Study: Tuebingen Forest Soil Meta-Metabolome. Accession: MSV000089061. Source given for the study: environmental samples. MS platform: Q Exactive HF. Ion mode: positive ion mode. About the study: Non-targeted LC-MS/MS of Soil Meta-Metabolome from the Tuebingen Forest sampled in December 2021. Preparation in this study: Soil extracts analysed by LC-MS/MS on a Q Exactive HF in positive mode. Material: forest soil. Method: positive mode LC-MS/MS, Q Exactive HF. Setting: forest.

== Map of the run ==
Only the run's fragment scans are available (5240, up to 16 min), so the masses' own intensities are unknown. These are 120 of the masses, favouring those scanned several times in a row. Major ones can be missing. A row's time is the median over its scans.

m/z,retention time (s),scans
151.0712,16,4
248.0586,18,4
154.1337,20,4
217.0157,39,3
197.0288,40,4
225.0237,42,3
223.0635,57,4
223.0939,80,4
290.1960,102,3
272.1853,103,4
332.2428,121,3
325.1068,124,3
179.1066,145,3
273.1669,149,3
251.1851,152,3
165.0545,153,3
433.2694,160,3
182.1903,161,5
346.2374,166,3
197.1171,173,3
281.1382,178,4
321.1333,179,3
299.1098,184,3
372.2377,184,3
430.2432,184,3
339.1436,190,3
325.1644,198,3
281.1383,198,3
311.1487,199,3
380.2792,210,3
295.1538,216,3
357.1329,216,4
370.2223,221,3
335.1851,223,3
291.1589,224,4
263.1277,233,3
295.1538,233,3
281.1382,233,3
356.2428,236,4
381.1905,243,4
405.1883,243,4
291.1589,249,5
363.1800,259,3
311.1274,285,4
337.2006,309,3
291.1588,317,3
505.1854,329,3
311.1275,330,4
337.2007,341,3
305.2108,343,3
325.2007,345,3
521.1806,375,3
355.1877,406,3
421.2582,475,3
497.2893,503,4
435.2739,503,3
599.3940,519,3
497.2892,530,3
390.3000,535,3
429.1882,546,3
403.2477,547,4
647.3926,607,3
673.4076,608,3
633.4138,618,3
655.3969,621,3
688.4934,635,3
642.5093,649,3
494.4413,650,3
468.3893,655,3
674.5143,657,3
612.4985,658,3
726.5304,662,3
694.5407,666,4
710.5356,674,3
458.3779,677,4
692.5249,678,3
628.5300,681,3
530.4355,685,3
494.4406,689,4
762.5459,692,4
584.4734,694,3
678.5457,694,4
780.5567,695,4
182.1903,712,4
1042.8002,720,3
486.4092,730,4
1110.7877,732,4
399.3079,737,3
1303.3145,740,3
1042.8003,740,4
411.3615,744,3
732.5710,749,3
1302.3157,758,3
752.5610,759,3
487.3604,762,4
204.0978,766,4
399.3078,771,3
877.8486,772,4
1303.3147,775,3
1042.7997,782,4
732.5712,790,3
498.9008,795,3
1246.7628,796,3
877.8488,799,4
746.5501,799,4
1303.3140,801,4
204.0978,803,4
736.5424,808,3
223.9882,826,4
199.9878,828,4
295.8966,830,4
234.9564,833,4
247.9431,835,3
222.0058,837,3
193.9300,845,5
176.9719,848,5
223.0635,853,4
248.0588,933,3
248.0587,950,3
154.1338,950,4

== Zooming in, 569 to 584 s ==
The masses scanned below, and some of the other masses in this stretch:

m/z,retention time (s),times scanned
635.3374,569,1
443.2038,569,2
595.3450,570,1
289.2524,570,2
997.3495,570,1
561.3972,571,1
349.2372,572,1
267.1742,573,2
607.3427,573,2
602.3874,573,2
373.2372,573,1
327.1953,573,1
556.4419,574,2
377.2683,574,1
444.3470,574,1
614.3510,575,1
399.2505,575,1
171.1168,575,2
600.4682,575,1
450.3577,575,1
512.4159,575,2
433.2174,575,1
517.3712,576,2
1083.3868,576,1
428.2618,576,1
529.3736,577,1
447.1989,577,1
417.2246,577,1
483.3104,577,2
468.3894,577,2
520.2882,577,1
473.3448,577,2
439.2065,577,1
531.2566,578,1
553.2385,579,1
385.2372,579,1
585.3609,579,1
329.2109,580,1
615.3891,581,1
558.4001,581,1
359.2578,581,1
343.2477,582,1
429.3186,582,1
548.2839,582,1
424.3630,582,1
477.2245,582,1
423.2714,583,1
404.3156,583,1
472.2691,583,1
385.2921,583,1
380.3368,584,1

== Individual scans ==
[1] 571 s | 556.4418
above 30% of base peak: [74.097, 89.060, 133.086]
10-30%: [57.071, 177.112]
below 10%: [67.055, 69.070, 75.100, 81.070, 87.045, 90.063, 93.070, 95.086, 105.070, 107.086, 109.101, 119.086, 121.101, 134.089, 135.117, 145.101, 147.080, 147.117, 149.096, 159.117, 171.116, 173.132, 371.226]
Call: Ion formula C28H62NO9+; adduct and structure open. Estimated probability 1.00. Class: Organooxygen compounds.
Peaks: 177.112 C8H17O4+; 119.086 C9H11+; 109.101 C8H13+; 107.086 C8H11+; 95.086 C7H11+; 93.070 C7H9+; 89.060 C4H9O2+; 81.070 C6H9+; 57.071 C4H9+

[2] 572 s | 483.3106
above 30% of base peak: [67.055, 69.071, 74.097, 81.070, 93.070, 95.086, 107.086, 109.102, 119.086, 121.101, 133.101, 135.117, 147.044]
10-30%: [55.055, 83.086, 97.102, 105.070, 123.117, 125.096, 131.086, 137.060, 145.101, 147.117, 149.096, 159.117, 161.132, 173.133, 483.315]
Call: Best ion formula, uncertain: C30H43O5+. Another ion of the same compound would help confirm this. Estimated probability 0.82.
Peaks: 483.315 precursor; 161.132 C12H17+; 147.044 C9H7O2+; 137.060 C8H9O2+; 125.096 C8H13O+; 123.117 C9H15+; 119.086 C9H11+; 109.102 C8H13+; 107.086 C8H11+; 105.070 C8H9+; 97.102 C7H13+; 95.086 C7H11+; 93.070 C7H9+; 83.086 C6H11+; 81.070 C6H9+; 69.071 C5H9+; 67.055 C5H7+; 55.055 C4H7+

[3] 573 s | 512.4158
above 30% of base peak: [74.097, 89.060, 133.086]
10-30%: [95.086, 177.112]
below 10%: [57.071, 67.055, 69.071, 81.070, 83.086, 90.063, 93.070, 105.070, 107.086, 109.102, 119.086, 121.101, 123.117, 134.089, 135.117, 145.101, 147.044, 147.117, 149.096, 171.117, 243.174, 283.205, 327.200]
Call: Best ion formula, uncertain: C26H58NO8+. Estimated probability 0.89. Class: Organooxygen compounds.
Peaks: 243.174 C17H23O+; 177.112 C8H17O4+; 119.086 C9H11+; 109.102 C8H13+; 107.086 C8H11+; 95.086 C7H11+; 93.070 C7H9+; 89.060 C4H9O2+; 81.070 C6H9+; 69.071 C5H9+; 57.071 C4H9+

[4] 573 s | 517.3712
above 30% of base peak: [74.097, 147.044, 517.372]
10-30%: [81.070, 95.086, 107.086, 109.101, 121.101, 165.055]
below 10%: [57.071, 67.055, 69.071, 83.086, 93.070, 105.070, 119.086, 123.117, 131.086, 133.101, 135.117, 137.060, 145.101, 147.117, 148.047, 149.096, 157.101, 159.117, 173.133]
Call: Ion C26H54NaO8+, likely [M+Na]+ of C26H54O8; structure open. Estimated probability 0.82. Class: Organooxygen compounds. Another ion of the same compound would help confirm this.
Peaks: 517.372 precursor; 165.055 C9H9O3+; 147.044 C9H7O2+; 137.060 C8H9O2+; 123.117 C9H15+; 119.086 C9H11+; 109.101 C8H13+; 107.086 C8H11+; 105.070 C8H9+; 95.086 C7H11+; 93.070 C7H9+; 83.086 C6H11+; 81.070 C6H9+; 69.071 C5H9+; 67.055 C5H7+; 57.071 C4H9+

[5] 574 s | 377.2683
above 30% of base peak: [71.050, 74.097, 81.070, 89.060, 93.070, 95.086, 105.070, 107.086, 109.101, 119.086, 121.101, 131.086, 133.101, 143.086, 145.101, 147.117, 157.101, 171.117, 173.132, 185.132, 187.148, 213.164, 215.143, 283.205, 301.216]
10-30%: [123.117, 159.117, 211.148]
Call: Ion C23H37O4+, likely [M+H]+ of C23H36O4; structure open. Estimated probability 0.84.
Ranked candidates for C23H36O4 [M+H]+: 0.26 CC1(C)OCC2(C)C(CCC3(C)C2CCC2CC4CC23CCC4(O)C=O)O1; 0.05 C=C1C2CCC3C4(C)CCC(O)C(C)(CO)C4CC4OC(C)(C)OC1C43C2; 0.69 none of these
Peaks: 301.216 C20H29O2+; 283.205 C20H27O+; 215.143 C15H19O+; 213.164 C16H21+; 187.148 C14H19+; 185.132 C14H17+; 143.086 C11H11+; 123.117 C9H15+; 119.086 C9H11+; 109.101 C8H13+; 107.086 C8H11+; 105.070 C8H9+; 95.086 C7H11+; 93.070 C7H9+; 81.070 C6H9+; 71.050 C4H7O+

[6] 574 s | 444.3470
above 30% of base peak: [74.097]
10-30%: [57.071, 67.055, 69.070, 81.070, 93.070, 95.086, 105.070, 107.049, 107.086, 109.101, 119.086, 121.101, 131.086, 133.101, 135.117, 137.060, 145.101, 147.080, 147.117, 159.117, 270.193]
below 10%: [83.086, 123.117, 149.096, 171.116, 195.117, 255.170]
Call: Ion formula C28H46NO3+; adduct and structure open. Estimated probability 0.99.
Peaks: 195.117 C15H15+; 137.060 C8H9O2+; 123.117 C9H15+; 119.086 C9H11+; 109.101 C8H13+; 107.086 C8H11+; 107.049 C7H7O+; 105.070 C8H9+; 95.086 C7H11+; 93.070 C7H9+; 83.086 C6H11+; 81.070 C6H9+; 74.097 C4H12N+; 69.070 C5H9+; 67.055 C5H7+; 57.071 C4H9+

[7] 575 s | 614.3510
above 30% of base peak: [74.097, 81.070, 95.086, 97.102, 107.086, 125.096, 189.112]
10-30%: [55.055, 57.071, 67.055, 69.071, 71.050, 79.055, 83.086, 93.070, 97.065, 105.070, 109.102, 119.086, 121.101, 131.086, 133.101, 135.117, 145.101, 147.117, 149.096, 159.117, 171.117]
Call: Fragments with one fitting formula: 125.096 C8H13O+, 119.086 C9H11+, 109.102 C8H13+, 107.086 C8H11+, 105.070 C8H9+, 97.102 C7H13+, 97.065 C6H9O+, 95.086 C7H11+, 93.070 C7H9+, 83.086 C6H11+, 81.070 C6H9+, 79.055 C6H7+. No confident formula. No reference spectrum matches.

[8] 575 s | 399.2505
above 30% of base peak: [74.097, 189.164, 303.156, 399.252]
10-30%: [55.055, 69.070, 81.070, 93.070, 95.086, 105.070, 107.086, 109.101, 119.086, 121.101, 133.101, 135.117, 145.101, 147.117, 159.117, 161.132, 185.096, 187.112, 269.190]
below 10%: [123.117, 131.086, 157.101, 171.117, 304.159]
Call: Appears at about the same time as scan 5, and together they fit one molecule, C23H36O4, as [M+H]+ there and [M+Na]+ here. The ion is then C23H36NaO4+.
Peaks: 399.252 precursor; 303.156 C16H24NaO4+; 269.190 C19H25O+; 189.164 C14H21+; 187.112 C13H15O+; 185.096 C13H13O+; 161.132 C12H17+; 123.117 C9H15+; 119.086 C9H11+; 109.101 C8H13+; 107.086 C8H11+; 105.070 C8H9+; 95.086 C7H11+; 93.070 C7H9+; 81.070 C6H9+; 69.070 C5H9+; 55.055 C4H7+

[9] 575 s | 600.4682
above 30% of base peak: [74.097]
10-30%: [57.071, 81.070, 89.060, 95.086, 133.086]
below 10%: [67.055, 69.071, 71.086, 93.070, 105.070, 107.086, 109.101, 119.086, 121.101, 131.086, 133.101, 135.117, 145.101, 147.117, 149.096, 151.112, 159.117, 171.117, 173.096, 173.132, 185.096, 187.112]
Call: Best ion formula, uncertain: C30H66NO10+. Estimated probability 0.83.
Peaks: 187.112 C13H15O+; 185.096 C13H13O+; 173.096 C12H13O+; 151.112 C10H15O+; 119.086 C9H11+; 109.101 C8H13+; 107.086 C8H11+; 105.070 C8H9+; 95.086 C7H11+; 93.070 C7H9+; 89.060 C4H9O2+; 81.070 C6H9+; 71.086 C5H11+; 69.071 C5H9+; 67.055 C5H7+; 57.071 C4H9+

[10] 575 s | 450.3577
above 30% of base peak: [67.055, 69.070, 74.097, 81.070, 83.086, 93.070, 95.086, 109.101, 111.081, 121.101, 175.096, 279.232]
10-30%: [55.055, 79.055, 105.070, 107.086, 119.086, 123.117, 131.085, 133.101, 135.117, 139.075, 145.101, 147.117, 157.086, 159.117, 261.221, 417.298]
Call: Ion formula C27H48NO4+; adduct and structure open. Estimated probability 1.00.
Peaks: 279.232 C18H31O2+; 261.221 C18H29O+; 175.096 C8H15O4+; 139.075 C8H11O2+; 123.117 C9H15+; 119.086 C9H11+; 111.081 C7H11O+; 109.101 C8H13+; 107.086 C8H11+; 105.070 C8H9+; 95.086 C7H11+; 93.070 C7H9+; 83.086 C6H11+; 81.070 C6H9+; 79.055 C6H7+; 69.070 C5H9+; 67.055 C5H7+; 55.055 C4H7+

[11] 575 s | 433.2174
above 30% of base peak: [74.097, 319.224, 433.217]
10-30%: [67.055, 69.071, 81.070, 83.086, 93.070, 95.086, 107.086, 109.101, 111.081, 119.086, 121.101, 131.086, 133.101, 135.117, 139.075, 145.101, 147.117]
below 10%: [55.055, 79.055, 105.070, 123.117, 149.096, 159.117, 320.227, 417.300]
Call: Fragments with one fitting formula: 139.075 C8H11O2+, 123.117 C9H15+, 119.086 C9H11+, 111.081 C7H11O+, 109.101 C8H13+, 107.086 C8H11+, 105.070 C8H9+, 95.086 C7H11+, 93.070 C7H9+, 83.086 C6H11+, 81.070 C6H9+, 79.055 C6H7+. No confident formula. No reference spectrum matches.

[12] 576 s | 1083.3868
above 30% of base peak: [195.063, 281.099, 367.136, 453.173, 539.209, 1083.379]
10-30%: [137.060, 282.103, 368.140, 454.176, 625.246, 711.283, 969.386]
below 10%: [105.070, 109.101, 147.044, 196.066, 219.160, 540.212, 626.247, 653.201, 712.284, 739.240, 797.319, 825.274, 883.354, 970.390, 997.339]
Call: Fragments with one fitting formula: 137.060 C8H9O2+, 105.070 C8H9+. No confident formula. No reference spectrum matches.

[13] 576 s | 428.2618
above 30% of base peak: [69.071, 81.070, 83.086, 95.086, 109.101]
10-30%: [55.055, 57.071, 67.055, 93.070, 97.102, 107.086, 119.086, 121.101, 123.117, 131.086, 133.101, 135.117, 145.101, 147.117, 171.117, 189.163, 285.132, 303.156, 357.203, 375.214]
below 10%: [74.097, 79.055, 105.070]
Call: Fragments with one fitting formula: 123.117 C9H15+, 119.086 C9H11+, 109.101 C8H13+, 107.086 C8H11+, 105.070 C8H9+, 97.102 C7H13+, 95.086 C7H11+, 93.070 C7H9+, 83.086 C6H11+, 81.070 C6H9+, 79.055 C6H7+. No confident formula. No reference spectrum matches.

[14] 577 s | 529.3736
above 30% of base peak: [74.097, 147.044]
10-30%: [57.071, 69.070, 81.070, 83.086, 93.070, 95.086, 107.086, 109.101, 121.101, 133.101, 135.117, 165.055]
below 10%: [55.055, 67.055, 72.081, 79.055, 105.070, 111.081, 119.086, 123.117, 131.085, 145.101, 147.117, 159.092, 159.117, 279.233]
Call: Fragments with one fitting formula: 159.092 C10H11N2+, 123.117 C9H15+, 119.086 C9H11+, 111.081 C7H11O+, 109.101 C8H13+, 107.086 C8H11+, 105.070 C8H9+, 95.086 C7H11+, 93.070 C7H9+, 83.086 C6H11+, 81.070 C6H9+, 79.055 C6H7+. No confident formula. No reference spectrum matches.

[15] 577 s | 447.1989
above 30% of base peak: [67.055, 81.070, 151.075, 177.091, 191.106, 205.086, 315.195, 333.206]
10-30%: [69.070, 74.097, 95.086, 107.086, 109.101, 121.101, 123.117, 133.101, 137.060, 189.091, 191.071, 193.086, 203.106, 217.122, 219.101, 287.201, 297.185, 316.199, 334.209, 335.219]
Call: Fragments with one fitting formula: 137.060 C8H9O2+, 123.117 C9H15+, 109.101 C8H13+, 107.086 C8H11+, 95.086 C7H11+, 81.070 C6H9+. No confident formula. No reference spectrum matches.

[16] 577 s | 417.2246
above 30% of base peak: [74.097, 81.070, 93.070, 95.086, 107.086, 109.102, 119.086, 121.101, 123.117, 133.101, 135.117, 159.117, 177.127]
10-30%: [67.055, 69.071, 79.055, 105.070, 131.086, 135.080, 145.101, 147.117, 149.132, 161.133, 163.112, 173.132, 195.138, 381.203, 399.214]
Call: Ion C22H34NaO6+, likely [M+Na]+ of C22H34O6; structure open. Estimated probability 0.77.
Peaks: 399.214 C22H32NaO5+; 195.138 C12H19O2+; 177.127 C12H17O+; 163.112 C11H15O+; 161.133 C12H17+; 149.132 C11H17+; 135.080 C9H11O+; 123.117 C9H15+; 119.086 C9H11+; 109.102 C8H13+; 107.086 C8H11+; 105.070 C8H9+; 95.086 C7H11+; 93.070 C7H9+; 81.070 C6H9+; 79.055 C6H7+; 69.071 C5H9+; 67.055 C5H7+

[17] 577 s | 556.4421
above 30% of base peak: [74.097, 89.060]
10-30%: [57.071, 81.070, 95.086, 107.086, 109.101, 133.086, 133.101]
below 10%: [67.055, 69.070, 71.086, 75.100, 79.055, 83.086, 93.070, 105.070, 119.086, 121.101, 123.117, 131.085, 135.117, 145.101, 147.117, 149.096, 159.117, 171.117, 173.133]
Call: Best ion formula, uncertain: C28H62NO9+. Estimated probability 0.55.
Peaks: 123.117 C9H15+; 119.086 C9H11+; 109.101 C8H13+; 107.086 C8H11+; 105.070 C8H9+; 95.086 C7H11+; 93.070 C7H9+; 89.060 C4H9O2+; 83.086 C6H11+; 81.070 C6H9+; 79.055 C6H7+; 71.086 C5H11+; 69.070 C5H9+; 67.055 C5H7+; 57.071 C4H9+

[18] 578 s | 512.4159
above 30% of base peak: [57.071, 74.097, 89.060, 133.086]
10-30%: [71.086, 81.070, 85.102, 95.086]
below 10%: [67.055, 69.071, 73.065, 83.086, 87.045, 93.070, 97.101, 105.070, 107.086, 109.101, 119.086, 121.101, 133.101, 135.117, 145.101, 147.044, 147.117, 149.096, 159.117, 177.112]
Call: Best ion formula, uncertain: C26H58NO8+. Estimated probability 0.89. Class: Organooxygen compounds.
Peaks: 177.112 C8H17O4+; 147.044 C9H7O2+; 119.086 C9H11+; 109.101 C8H13+; 107.086 C8H11+; 105.070 C8H9+; 97.101 C7H13+; 95.086 C7H11+; 93.070 C7H9+; 89.060 C4H9O2+; 87.045 C4H7O2+; 85.102 C6H13+; 83.086 C6H11+; 81.070 C6H9+; 73.065 C4H9O+; 71.086 C5H11+; 69.071 C5H9+; 67.055 C5H7+; 57.071 C4H9+

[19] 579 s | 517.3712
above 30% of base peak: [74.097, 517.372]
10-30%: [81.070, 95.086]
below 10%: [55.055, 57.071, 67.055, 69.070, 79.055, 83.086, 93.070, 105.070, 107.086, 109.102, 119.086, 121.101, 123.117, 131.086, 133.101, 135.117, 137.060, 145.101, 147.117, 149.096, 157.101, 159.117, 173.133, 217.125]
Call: Ion C26H54NaO8+, likely [M+Na]+ of C26H54O8; structure open. Estimated probability 0.82. Class: Organooxygen compounds. Another ion of the same compound would help confirm this.
Peaks: 517.372 precursor; 137.060 C8H9O2+; 123.117 C9H15+; 119.086 C9H11+; 109.102 C8H13+; 107.086 C8H11+; 105.070 C8H9+; 95.086 C7H11+; 93.070 C7H9+; 83.086 C6H11+; 81.070 C6H9+; 79.055 C6H7+; 69.070 C5H9+; 67.055 C5H7+; 57.071 C4H9+; 55.055 C4H7+

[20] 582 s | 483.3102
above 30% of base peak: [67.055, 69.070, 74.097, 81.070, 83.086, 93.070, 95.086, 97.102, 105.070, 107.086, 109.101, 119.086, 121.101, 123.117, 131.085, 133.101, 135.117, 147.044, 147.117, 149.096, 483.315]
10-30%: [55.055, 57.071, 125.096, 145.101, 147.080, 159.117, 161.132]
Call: Best ion formula, uncertain: C30H43O5+. Another ion of the same compound would help confirm this. Estimated probability 0.83.
Peaks: 483.315 precursor; 161.132 C12H17+; 147.044 C9H7O2+; 125.096 C8H13O+; 123.117 C9H15+; 119.086 C9H11+; 109.101 C8H13+; 107.086 C8H11+; 105.070 C8H9+; 97.102 C7H13+; 95.086 C7H11+; 93.070 C7H9+; 83.086 C6H11+; 81.070 C6H9+; 69.070 C5H9+; 67.055 C5H7+; 57.071 C4H9+; 55.055 C4H7+

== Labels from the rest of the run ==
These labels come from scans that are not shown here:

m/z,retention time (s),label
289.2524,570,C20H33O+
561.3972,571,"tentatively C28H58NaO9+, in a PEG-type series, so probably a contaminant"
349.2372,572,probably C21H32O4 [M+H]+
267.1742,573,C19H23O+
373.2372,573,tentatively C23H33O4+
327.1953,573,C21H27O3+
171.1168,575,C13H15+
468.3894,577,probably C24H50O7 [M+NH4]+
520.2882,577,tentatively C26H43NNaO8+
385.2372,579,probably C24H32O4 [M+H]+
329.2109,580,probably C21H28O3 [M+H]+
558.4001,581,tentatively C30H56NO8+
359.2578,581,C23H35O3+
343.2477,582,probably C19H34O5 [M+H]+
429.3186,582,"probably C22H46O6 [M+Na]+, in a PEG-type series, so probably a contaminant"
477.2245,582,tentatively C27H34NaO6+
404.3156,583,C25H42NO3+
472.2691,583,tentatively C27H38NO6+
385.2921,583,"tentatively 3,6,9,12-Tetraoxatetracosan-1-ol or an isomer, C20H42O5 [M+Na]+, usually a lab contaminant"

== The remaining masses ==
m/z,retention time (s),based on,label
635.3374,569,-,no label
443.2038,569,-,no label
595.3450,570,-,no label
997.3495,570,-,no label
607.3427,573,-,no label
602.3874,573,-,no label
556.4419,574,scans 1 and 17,C28H62NO9+
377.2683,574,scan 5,probably C23H36O4 [M+H]+
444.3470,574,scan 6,C28H46NO3+
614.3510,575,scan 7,no label
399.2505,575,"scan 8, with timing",probably [M+Na]+ of the molecule that gives 377.2683 (C23H36O4)
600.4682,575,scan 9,tentatively C30H66NO10+
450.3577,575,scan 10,C27H48NO4+
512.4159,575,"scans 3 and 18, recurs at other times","tentatively C26H58NO8+ (perhaps background, or a peak's tail)"
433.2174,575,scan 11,no label
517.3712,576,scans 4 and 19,"probably C26H54O8 [M+Na]+, in a PEG-type series, so probably a contaminant"
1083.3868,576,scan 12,no label
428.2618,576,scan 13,no label
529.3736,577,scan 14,no label
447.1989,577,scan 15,no label
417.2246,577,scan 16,probably C22H34O6 [M+Na]+
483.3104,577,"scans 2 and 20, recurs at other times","tentatively C30H43O5+ (perhaps background, or a peak's tail)"
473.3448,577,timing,probably [M+Na]+ of the molecule that gives 468.3894 (C24H50O7)
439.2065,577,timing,probably [M+2Na-H]+ of the molecule that gives 417.2246 (C22H34O6)
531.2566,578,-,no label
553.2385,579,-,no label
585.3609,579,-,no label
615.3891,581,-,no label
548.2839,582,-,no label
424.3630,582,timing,"probably [M+NH4]+ of the molecule that gives 429.3186 (C22H46O6), in a PEG-type series, so probably a contaminant"
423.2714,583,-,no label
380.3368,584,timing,"probably [M+NH4]+ of the molecule that gives 385.2921 (tentatively 3,6,9,12-Tetraoxatetracosan-1-ol or an isomer), usually a lab contaminant"

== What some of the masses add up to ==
- At 574 s, 2 masses probably come from one molecule, C23H36O4: 377.2683 [M+H]+ and 399.2505 [M+Na]+.
- At 577 s, 2 masses probably come from one molecule, C22H34O6: 417.2246 [M+Na]+ and 439.2065 [M+2Na-H]+.
- At 577 s, 2 masses probably come from one molecule, C24H50O7: 468.3894 [M+NH4]+ and 473.3448 [M+Na]+.
- At 582 s, 2 masses probably come from one molecule, C22H46O6, in a PEG-type series, so probably a contaminant: 429.3186 [M+Na]+ and 424.3630 [M+NH4]+.
- At 583 s, 2 masses probably come from one molecule, tentatively 3,6,9,12-Tetraoxatetracosan-1-ol or an isomer (C20H42O5), usually a lab contaminant: 385.2921 [M+Na]+ and 380.3368 [M+NH4]+.